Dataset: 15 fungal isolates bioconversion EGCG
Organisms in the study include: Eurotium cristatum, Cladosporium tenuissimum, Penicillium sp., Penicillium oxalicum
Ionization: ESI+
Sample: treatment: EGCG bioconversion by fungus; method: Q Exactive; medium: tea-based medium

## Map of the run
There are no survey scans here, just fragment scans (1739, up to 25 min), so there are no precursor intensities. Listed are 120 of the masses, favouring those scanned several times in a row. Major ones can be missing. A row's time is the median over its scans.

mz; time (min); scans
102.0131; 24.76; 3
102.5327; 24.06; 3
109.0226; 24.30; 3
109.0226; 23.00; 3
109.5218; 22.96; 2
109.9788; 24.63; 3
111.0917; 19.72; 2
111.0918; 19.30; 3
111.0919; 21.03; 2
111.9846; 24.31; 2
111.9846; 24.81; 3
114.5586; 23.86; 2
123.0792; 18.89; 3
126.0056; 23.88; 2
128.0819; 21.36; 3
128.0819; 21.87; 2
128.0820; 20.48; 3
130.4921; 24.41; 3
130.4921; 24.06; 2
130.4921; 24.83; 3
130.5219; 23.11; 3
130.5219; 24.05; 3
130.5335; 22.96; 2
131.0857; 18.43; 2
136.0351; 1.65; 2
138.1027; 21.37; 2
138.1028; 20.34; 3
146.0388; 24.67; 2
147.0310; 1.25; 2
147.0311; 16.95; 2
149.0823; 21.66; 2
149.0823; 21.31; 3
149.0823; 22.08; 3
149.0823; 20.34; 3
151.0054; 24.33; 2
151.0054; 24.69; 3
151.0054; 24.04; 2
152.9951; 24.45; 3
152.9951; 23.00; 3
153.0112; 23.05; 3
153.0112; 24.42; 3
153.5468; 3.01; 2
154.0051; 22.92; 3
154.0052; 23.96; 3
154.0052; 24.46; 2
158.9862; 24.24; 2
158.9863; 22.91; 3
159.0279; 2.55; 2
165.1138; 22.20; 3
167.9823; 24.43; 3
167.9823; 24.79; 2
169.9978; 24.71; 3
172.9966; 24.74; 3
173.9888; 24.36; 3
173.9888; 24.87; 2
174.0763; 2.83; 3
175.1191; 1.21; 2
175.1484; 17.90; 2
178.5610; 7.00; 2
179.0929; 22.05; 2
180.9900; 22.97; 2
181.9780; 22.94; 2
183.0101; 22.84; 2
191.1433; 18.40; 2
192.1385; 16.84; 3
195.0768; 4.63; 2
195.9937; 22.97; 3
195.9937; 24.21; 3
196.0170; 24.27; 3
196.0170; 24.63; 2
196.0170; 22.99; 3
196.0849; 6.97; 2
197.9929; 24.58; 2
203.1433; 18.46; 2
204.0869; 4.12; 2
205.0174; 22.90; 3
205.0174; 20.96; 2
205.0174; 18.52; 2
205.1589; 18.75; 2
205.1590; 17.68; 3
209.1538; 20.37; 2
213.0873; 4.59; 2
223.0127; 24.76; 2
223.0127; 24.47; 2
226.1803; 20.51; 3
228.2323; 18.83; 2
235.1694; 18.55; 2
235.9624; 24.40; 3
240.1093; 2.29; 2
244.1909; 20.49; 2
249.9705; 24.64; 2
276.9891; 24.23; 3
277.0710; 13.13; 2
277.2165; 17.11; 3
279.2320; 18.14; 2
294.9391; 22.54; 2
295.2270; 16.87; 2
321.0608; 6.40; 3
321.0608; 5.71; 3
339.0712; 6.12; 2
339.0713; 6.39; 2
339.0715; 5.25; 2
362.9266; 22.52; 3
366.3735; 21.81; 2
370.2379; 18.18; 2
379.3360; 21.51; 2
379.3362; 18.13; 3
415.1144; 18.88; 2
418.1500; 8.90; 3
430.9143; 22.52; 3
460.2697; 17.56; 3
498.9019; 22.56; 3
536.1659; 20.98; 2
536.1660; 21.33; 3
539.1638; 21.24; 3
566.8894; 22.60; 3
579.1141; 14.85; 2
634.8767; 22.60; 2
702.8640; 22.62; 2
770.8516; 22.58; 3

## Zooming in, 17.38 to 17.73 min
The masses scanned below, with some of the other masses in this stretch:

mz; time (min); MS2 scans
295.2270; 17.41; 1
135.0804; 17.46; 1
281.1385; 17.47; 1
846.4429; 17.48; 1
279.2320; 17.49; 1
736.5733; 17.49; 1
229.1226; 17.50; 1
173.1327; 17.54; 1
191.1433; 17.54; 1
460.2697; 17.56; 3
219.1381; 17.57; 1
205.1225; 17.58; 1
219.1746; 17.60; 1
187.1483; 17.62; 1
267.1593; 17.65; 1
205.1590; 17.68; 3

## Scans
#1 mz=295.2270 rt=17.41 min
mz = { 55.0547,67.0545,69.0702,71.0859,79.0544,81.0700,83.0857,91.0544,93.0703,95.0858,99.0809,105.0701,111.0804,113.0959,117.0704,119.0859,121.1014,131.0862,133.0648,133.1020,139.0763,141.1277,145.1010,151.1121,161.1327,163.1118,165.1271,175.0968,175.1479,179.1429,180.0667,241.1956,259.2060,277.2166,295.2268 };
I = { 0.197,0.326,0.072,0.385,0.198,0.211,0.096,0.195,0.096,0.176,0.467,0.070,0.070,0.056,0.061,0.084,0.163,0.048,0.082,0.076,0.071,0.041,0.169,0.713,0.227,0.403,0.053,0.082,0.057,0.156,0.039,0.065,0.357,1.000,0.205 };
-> Likely the lipid FA 18:3;O (C18H30O3, [M+H]+). (p = 0.82).
Peak assignments:
m/z 55.0547 C4H7+
m/z 67.0545 C5H7+
m/z 69.0702 C5H9+
m/z 71.0859 C5H11+
m/z 79.0544 C6H7+
m/z 81.0700 C6H9+
m/z 83.0857 C6H11+
m/z 91.0544 C7H7+
m/z 93.0703 C7H9+
m/z 95.0858 C7H11+
m/z 99.0809 C6H11O+
m/z 105.0701 C8H9+
m/z 111.0804 C7H11O+
m/z 113.0959 C7H13O+
m/z 117.0704 C9H9+
m/z 119.0859 C9H11+
m/z 121.1014 C9H13+
m/z 131.0862 C10H11+
m/z 133.0648 C9H9O+
m/z 133.1020 C10H13+
m/z 139.0763 C8H11O2+
m/z 141.1277 C9H17O+
m/z 145.1010 C11H13+
m/z 151.1121 C10H15O+
m/z 161.1327 C12H17+
m/z 163.1118 C11H15O+
m/z 165.1271 C11H17O+
m/z 175.1479 C13H19+
m/z 179.1429 C12H19O+
m/z 241.1956 C18H25+ (loss of 3 H2O)
m/z 259.2060 C18H27O+ (loss of 2 H2O)
m/z 277.2166 C18H29O2+ (loss of H2O)
m/z 295.2268 C18H31O3+ (precursor)

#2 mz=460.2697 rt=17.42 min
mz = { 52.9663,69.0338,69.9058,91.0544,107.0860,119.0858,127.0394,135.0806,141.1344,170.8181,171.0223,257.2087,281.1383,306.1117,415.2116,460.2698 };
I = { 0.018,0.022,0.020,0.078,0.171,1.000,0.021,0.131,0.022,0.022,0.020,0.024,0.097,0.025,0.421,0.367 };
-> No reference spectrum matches. Formula candidates: C26H38NO6+ 0.86. Assuming C26H38NO6+: fragments: 415.2116 C24H31O6+, 281.1383 C15H21O5+, 135.0806 C9H11O+, 119.0858 C9H11+, 107.0860 C8H11+, 91.0544 C7H7+. Losses from the precursor: C2H7N to 415.2116.

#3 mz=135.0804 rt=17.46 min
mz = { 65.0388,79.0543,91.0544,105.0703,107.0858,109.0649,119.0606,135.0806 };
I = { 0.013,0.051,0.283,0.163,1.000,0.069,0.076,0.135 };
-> Ion formula C9H11O+; adduct and structure open. (p = 1.00). Class: Benzene and substituted derivatives.
Peak assignments:
m/z 79.0543 C6H7+ (loss of C3H4O)
m/z 91.0544 C7H7+ (loss of C2H4O)
m/z 105.0703 C8H9+ (loss of CH2O)
m/z 107.0858 C8H11+ (loss of CO)
m/z 109.0649 C7H9O+ (loss of C2H2)
m/z 135.0806 C9H11O+ (precursor)

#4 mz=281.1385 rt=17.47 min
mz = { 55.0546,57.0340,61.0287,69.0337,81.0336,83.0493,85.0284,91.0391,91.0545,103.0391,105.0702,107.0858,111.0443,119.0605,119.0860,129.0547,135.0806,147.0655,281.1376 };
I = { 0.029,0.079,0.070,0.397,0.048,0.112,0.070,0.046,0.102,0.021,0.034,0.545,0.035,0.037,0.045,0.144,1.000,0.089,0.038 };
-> Ion formula C15H21O5+; adduct and structure open. (p = 1.00).
Peak assignments:
m/z 57.0340 C3H5O+
m/z 61.0287 C2H5O2+
m/z 69.0337 C4H5O+
m/z 81.0336 C5H5O+
m/z 83.0493 C5H7O+
m/z 85.0284 C4H5O2+
m/z 91.0391 C3H7O3+
m/z 91.0545 C7H7+
m/z 107.0858 C8H11+
m/z 119.0860 C9H11+
m/z 129.0547 C6H9O3+
m/z 135.0806 C9H11O+
m/z 147.0655 C6H11O4+
m/z 281.1376 C15H21O5+ (precursor)
Ranked candidates for C15H22O6 [M+H-H2O]+:
27% Cc1ccc(C2OC(CO)C(O)C(C(O)CO)O2)cc1C
9% Cc1ccc(C2OCC(O)C(C(O)C(O)CO)O2)cc1C
7% Cc1ccc(C2OCC(O)C(C(O)C(O)CO)O2)c(C)c1
57% none of these

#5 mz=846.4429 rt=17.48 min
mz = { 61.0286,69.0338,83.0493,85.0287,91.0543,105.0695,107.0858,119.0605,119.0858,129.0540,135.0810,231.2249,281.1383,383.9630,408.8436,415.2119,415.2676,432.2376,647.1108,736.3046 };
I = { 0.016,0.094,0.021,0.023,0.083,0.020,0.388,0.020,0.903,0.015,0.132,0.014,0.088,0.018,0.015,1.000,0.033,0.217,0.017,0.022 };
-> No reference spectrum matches. Formula: undetermined. Low-mass fragments fit 135.0810 C9H11O+, 119.0858 C9H11+, 107.0858 C8H11+, 91.0543 C7H7+, 69.0338 C4H5O+.

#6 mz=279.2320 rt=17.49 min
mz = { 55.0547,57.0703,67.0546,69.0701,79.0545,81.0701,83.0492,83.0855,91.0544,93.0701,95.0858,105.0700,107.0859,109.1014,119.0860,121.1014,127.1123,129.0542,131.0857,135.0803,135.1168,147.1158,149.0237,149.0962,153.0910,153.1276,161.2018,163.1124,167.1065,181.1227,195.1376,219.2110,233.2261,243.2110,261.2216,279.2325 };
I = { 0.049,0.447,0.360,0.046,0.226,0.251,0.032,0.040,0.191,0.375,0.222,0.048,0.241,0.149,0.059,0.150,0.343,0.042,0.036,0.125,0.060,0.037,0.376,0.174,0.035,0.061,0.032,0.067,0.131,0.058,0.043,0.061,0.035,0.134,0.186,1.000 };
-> Ion formula C18H31O2+; adduct and structure open. (p = 1.00). Class: Fatty Acyls.
Peak assignments:
m/z 55.0547 C4H7+
m/z 57.0703 C4H9+
m/z 67.0546 C5H7+
m/z 69.0701 C5H9+
m/z 79.0545 C6H7+
m/z 81.0701 C6H9+
m/z 83.0492 C5H7O+
m/z 83.0855 C6H11+
m/z 91.0544 C7H7+
m/z 93.0701 C7H9+
m/z 95.0858 C7H11+
m/z 105.0700 C8H9+
m/z 107.0859 C8H11+
m/z 109.1014 C8H13+
m/z 119.0860 C9H11+
m/z 121.1014 C9H13+
m/z 127.1123 C8H15O+
m/z 131.0857 C10H11+
m/z 135.0803 C9H11O+
m/z 135.1168 C10H15+
m/z 149.0962 C10H13O+
m/z 153.0910 C9H13O2+
m/z 153.1276 C10H17O+
m/z 163.1124 C11H15O+
m/z 167.1065 C10H15O2+
m/z 181.1227 C11H17O2+ (loss of C7H14)
m/z 195.1376 C12H19O2+ (loss of C6H12)
m/z 219.2110 C16H27+ (loss of C2H4O2)
m/z 233.2261 C17H29+ (loss of CH2O2)
m/z 243.2110 C18H27+ (loss of 2 H2O)
m/z 261.2216 C18H29O+ (loss of H2O)
m/z 279.2325 C18H31O2+ (precursor)

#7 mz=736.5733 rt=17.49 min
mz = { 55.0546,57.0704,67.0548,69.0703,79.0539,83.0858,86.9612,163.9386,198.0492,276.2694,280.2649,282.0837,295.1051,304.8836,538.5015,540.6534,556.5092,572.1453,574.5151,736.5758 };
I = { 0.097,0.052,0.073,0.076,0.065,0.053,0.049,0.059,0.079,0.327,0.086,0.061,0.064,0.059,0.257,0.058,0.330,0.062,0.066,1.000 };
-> Likely formula C43H77NO8 ([M+H]+, ion C43H78NO8+). (p = 0.74).
Peak assignments:
m/z 55.0546 C4H7+
m/z 57.0704 C4H9+
m/z 67.0548 C5H7+
m/z 69.0703 C5H9+
m/z 79.0539 C6H7+
m/z 83.0858 C6H11+
m/z 276.2694 C19H34N+
m/z 280.2649 C18H34NO+
m/z 295.1051 C14H17NO6+•
m/z 556.5092 C37H66NO2+
m/z 736.5758 C43H78NO8+ (precursor)

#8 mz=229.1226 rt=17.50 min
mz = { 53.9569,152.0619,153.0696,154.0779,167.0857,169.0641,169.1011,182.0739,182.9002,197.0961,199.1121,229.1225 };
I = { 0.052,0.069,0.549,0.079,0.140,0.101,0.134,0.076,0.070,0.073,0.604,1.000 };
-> Ion formula C15H17O2+; adduct and structure open. (p = 1.00).
Peak assignments:
m/z 152.0619 C12H8+•
m/z 153.0696 C12H9+ (loss of C3H8O2)
m/z 154.0779 C12H10+•
m/z 167.0857 C13H11+ (loss of C2H6O2)
m/z 169.1011 C13H13+ (loss of C2H4O2)
m/z 182.0739 C13H10O+•
m/z 197.0961 C14H13O+ (loss of CH4O)
m/z 199.1121 C14H15O+ (loss of CH2O)
m/z 229.1225 C15H17O2+ (precursor)

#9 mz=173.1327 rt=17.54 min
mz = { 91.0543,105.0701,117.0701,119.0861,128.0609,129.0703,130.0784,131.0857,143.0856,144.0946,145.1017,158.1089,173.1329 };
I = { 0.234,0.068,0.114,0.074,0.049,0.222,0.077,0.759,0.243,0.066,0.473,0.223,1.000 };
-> Ion formula C13H17+; adduct and structure open. (p = 1.00).
Peak assignments:
m/z 91.0543 C7H7+ (loss of C6H10)
m/z 105.0701 C8H9+ (loss of C5H8)
m/z 117.0701 C9H9+ (loss of C4H8)
m/z 119.0861 C9H11+ (loss of C4H6)
m/z 129.0703 C10H9+ (loss of C3H8)
m/z 130.0784 C10H10+•
m/z 131.0857 C10H11+ (loss of C3H6)
m/z 143.0856 C11H11+ (loss of C2H6)
m/z 145.1017 C11H13+ (loss of C2H4)
m/z 158.1089 C12H14+•
m/z 173.1329 C13H17+ (precursor)

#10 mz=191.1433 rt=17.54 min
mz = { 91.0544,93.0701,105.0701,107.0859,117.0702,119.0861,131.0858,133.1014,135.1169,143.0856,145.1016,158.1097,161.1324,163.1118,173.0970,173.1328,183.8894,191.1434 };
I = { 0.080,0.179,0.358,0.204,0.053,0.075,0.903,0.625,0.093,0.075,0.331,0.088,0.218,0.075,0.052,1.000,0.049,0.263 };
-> Ion formula C13H19O+; adduct and structure open. (p = 1.00).
Peak assignments:
m/z 91.0544 C7H7+
m/z 93.0701 C7H9+ (loss of C6H10O)
m/z 105.0701 C8H9+ (loss of C5H10O)
m/z 107.0859 C8H11+ (loss of C5H8O)
m/z 117.0702 C9H9+ (loss of C4H10O)
m/z 119.0861 C9H11+ (loss of C4H8O)
m/z 131.0858 C10H11+ (loss of C3H8O)
m/z 133.1014 C10H13+ (loss of C3H6O)
m/z 135.1169 C10H15+ (loss of C3H4O)
m/z 143.0856 C11H11+
m/z 145.1016 C11H13+ (loss of C2H6O)
m/z 161.1324 C12H17+ (loss of CH2O)
m/z 163.1118 C11H15O+ (loss of C2H4)
m/z 173.1328 C13H17+ (loss of H2O)
m/z 191.1434 C13H19O+ (precursor)

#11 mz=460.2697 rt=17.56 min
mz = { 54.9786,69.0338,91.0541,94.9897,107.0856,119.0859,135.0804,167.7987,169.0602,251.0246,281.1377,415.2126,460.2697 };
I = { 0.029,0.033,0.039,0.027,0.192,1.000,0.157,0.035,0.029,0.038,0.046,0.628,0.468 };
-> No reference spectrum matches. Formula: undetermined. Losses from the precursor: C2H7N to 415.2126. Low-mass fragments fit 135.0804 C9H11O+, 119.0859 C9H11+, 107.0856 C8H11+.

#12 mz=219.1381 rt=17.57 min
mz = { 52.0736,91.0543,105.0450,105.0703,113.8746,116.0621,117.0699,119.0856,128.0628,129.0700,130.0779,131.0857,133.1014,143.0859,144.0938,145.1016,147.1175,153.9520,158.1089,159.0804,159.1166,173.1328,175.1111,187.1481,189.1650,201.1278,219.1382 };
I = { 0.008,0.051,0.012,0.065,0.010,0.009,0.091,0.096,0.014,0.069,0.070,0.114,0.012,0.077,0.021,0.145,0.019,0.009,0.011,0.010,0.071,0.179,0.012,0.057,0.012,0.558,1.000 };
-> [M+H]+ of C14H18O2; a weak lead is Pterosin B, Cc1cc2c(c(C)c1CCO)C(=O)C(C)C2 or something close to it. (p = 0.62).
Peak assignments:
m/z 91.0543 C7H7+
m/z 105.0703 C8H9+
m/z 117.0699 C9H9+
m/z 119.0856 C9H11+
m/z 129.0700 C10H9+ (loss of C4H10O2)
m/z 130.0779 C10H10+•
m/z 131.0857 C10H11+ (loss of C4H8O2)
m/z 143.0859 C11H11+ (loss of C3H8O2)
m/z 145.1016 C11H13+ (loss of C3H6O2)
m/z 159.1166 C12H15+ (loss of C2H4O2)
m/z 173.1328 C13H17+ (loss of CH2O2)
m/z 201.1278 C14H17O+ (loss of H2O)
m/z 219.1382 C14H19O2+ (precursor)
Ranked candidates for C14H18O2 [M+H]+:
45% Pterosin B, Cc1cc2c(c(C)c1CCO)C(=O)C(C)C2
3% 5-ethyl-3-hydroxy-3,8-dimethyl-1,2-dihydroazulen-6-one, CCc1cc2c(c(C)cc1=O)CCC2(C)O
52% none of these

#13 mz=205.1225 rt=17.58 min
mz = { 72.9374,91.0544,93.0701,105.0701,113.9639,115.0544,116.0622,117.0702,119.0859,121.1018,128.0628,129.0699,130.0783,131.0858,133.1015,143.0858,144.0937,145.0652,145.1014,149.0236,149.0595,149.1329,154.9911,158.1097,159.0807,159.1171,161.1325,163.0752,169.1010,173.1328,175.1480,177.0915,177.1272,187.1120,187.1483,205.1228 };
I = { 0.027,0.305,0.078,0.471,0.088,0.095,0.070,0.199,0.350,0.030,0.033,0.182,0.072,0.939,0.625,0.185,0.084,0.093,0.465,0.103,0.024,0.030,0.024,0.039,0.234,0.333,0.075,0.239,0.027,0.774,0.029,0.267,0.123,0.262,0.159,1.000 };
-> Ion formula C13H17O2+; adduct and structure open. (p = 1.00).
Peak assignments:
m/z 91.0544 C7H7+
m/z 93.0701 C7H9+
m/z 105.0701 C8H9+
m/z 115.0544 C9H7+ (loss of C4H10O2)
m/z 117.0702 C9H9+ (loss of C4H8O2)
m/z 119.0859 C9H11+ (loss of C4H6O2)
m/z 129.0699 C10H9+ (loss of C3H8O2)
m/z 131.0858 C10H11+ (loss of C3H6O2)
m/z 133.1015 C10H13+ (loss of C3H4O2)
m/z 143.0858 C11H11+ (loss of C2H6O2)
m/z 145.0652 C10H9O+ (loss of C3H8O)
m/z 145.1014 C11H13+ (loss of C2H4O2)
m/z 159.0807 C11H11O+ (loss of C2H6O)
m/z 159.1171 C12H15+ (loss of CH2O2)
m/z 161.1325 C12H17+ (loss of CO2)
m/z 163.0752 C10H11O2+ (loss of C3H6)
m/z 177.0915 C11H13O2+ (loss of C2H4)
m/z 177.1272 C12H17O+ (loss of CO)
m/z 187.1120 C13H15O+ (loss of H2O)
m/z 205.1228 C13H17O2+ (precursor)

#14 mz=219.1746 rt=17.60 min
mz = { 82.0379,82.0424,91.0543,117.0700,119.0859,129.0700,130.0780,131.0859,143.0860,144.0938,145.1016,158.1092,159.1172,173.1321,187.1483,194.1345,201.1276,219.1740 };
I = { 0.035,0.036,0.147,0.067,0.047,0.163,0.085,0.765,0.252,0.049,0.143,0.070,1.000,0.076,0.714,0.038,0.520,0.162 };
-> Ion formula C15H23O+; adduct and structure open. (p = 1.00).
Peak assignments:
m/z 91.0543 C7H7+
m/z 117.0700 C9H9+
m/z 119.0859 C9H11+
m/z 131.0859 C10H11+ (loss of C5H12O)
m/z 145.1016 C11H13+ (loss of C4H10O)
m/z 159.1172 C12H15+ (loss of C3H8O)
m/z 173.1321 C13H17+ (loss of C2H6O)
m/z 187.1483 C14H19+ (loss of CH4O)
m/z 219.1740 C15H23O+ (precursor)

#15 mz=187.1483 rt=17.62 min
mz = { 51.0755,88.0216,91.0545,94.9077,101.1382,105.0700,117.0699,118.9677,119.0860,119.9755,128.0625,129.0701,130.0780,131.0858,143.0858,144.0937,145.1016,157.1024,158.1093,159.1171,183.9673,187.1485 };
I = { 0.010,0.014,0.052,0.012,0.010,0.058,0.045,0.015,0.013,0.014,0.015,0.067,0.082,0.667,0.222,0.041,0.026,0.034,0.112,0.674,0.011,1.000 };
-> Ion formula C14H19+; adduct and structure open. (p = 0.99).
Peak assignments:
m/z 91.0545 C7H7+ (loss of C7H12)
m/z 105.0700 C8H9+ (loss of C6H10)
m/z 117.0699 C9H9+ (loss of C5H10)
m/z 129.0701 C10H9+ (loss of C4H10)
m/z 130.0780 C10H10+•
m/z 131.0858 C10H11+ (loss of C4H8)
m/z 143.0858 C11H11+ (loss of C3H8)
m/z 157.1024 C12H13+ (loss of C2H6)
m/z 158.1093 C12H14+•
m/z 159.1171 C12H15+ (loss of C2H4)
m/z 187.1485 C14H19+ (precursor)

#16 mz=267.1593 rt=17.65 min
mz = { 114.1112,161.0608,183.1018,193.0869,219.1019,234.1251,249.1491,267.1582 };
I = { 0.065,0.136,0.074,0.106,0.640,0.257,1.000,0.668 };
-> Likely formula C15H22O4 ([M+H]+, ion C15H23O4+). (p = 0.85).
Peak assignments:
m/z 183.1018 C10H15O3+ (loss of C5H8O)
m/z 193.0869 C11H13O3+ (loss of C4H10O)
m/z 219.1019 C13H15O3+
m/z 234.1251 C14H18O3+•
m/z 249.1491 C15H21O3+ (loss of H2O)
m/z 267.1582 C15H23O4+ (precursor)
Ranked candidates for C15H22O4 [M+H]+:
10% Chartabomone, CCC(C)C(=O)c1c(O)c(C)c(OC)c(C)c1OC
5% Dichotomone, CCC(C)C(=O)c1c(OC)c(C)c(O)c(C)c1OC
85% none of these

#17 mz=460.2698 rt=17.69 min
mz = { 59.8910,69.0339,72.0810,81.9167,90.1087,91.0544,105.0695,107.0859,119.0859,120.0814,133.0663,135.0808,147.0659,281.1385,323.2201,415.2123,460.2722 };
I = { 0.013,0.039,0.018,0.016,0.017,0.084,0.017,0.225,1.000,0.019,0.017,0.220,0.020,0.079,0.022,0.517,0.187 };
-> Formula only (level 4): ion C26H38NO6+; adduct uncertain.
Peak assignments:
m/z 91.0544 C7H7+
m/z 107.0859 C8H11+
m/z 119.0859 C9H11+
m/z 135.0808 C9H11O+
m/z 281.1385 C15H21O5+
m/z 415.2123 C24H31O6+ (loss of C2H7N)
m/z 460.2722 C26H38NO6+ (precursor)

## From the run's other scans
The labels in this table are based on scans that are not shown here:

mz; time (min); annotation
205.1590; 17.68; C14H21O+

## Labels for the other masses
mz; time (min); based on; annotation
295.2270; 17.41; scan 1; likely FA 18:3;O, C18H30O3 [M+H]+
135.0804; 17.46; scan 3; C9H11O+
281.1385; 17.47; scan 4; C15H21O5+
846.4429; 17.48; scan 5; no label
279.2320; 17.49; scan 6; C18H31O2+
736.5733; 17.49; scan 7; probably C43H77NO8 [M+H]+
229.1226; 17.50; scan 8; C15H17O2+
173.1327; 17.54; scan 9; C13H17+
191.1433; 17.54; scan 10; C13H19O+
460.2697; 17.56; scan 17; C26H38NO6+
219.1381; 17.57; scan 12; tentatively Pterosin B or an isomer, C14H18O2 [M+H]+
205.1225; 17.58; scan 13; C13H17O2+
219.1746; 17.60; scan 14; C15H23O+
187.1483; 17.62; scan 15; C14H19+
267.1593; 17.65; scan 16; probably C15H22O4 [M+H]+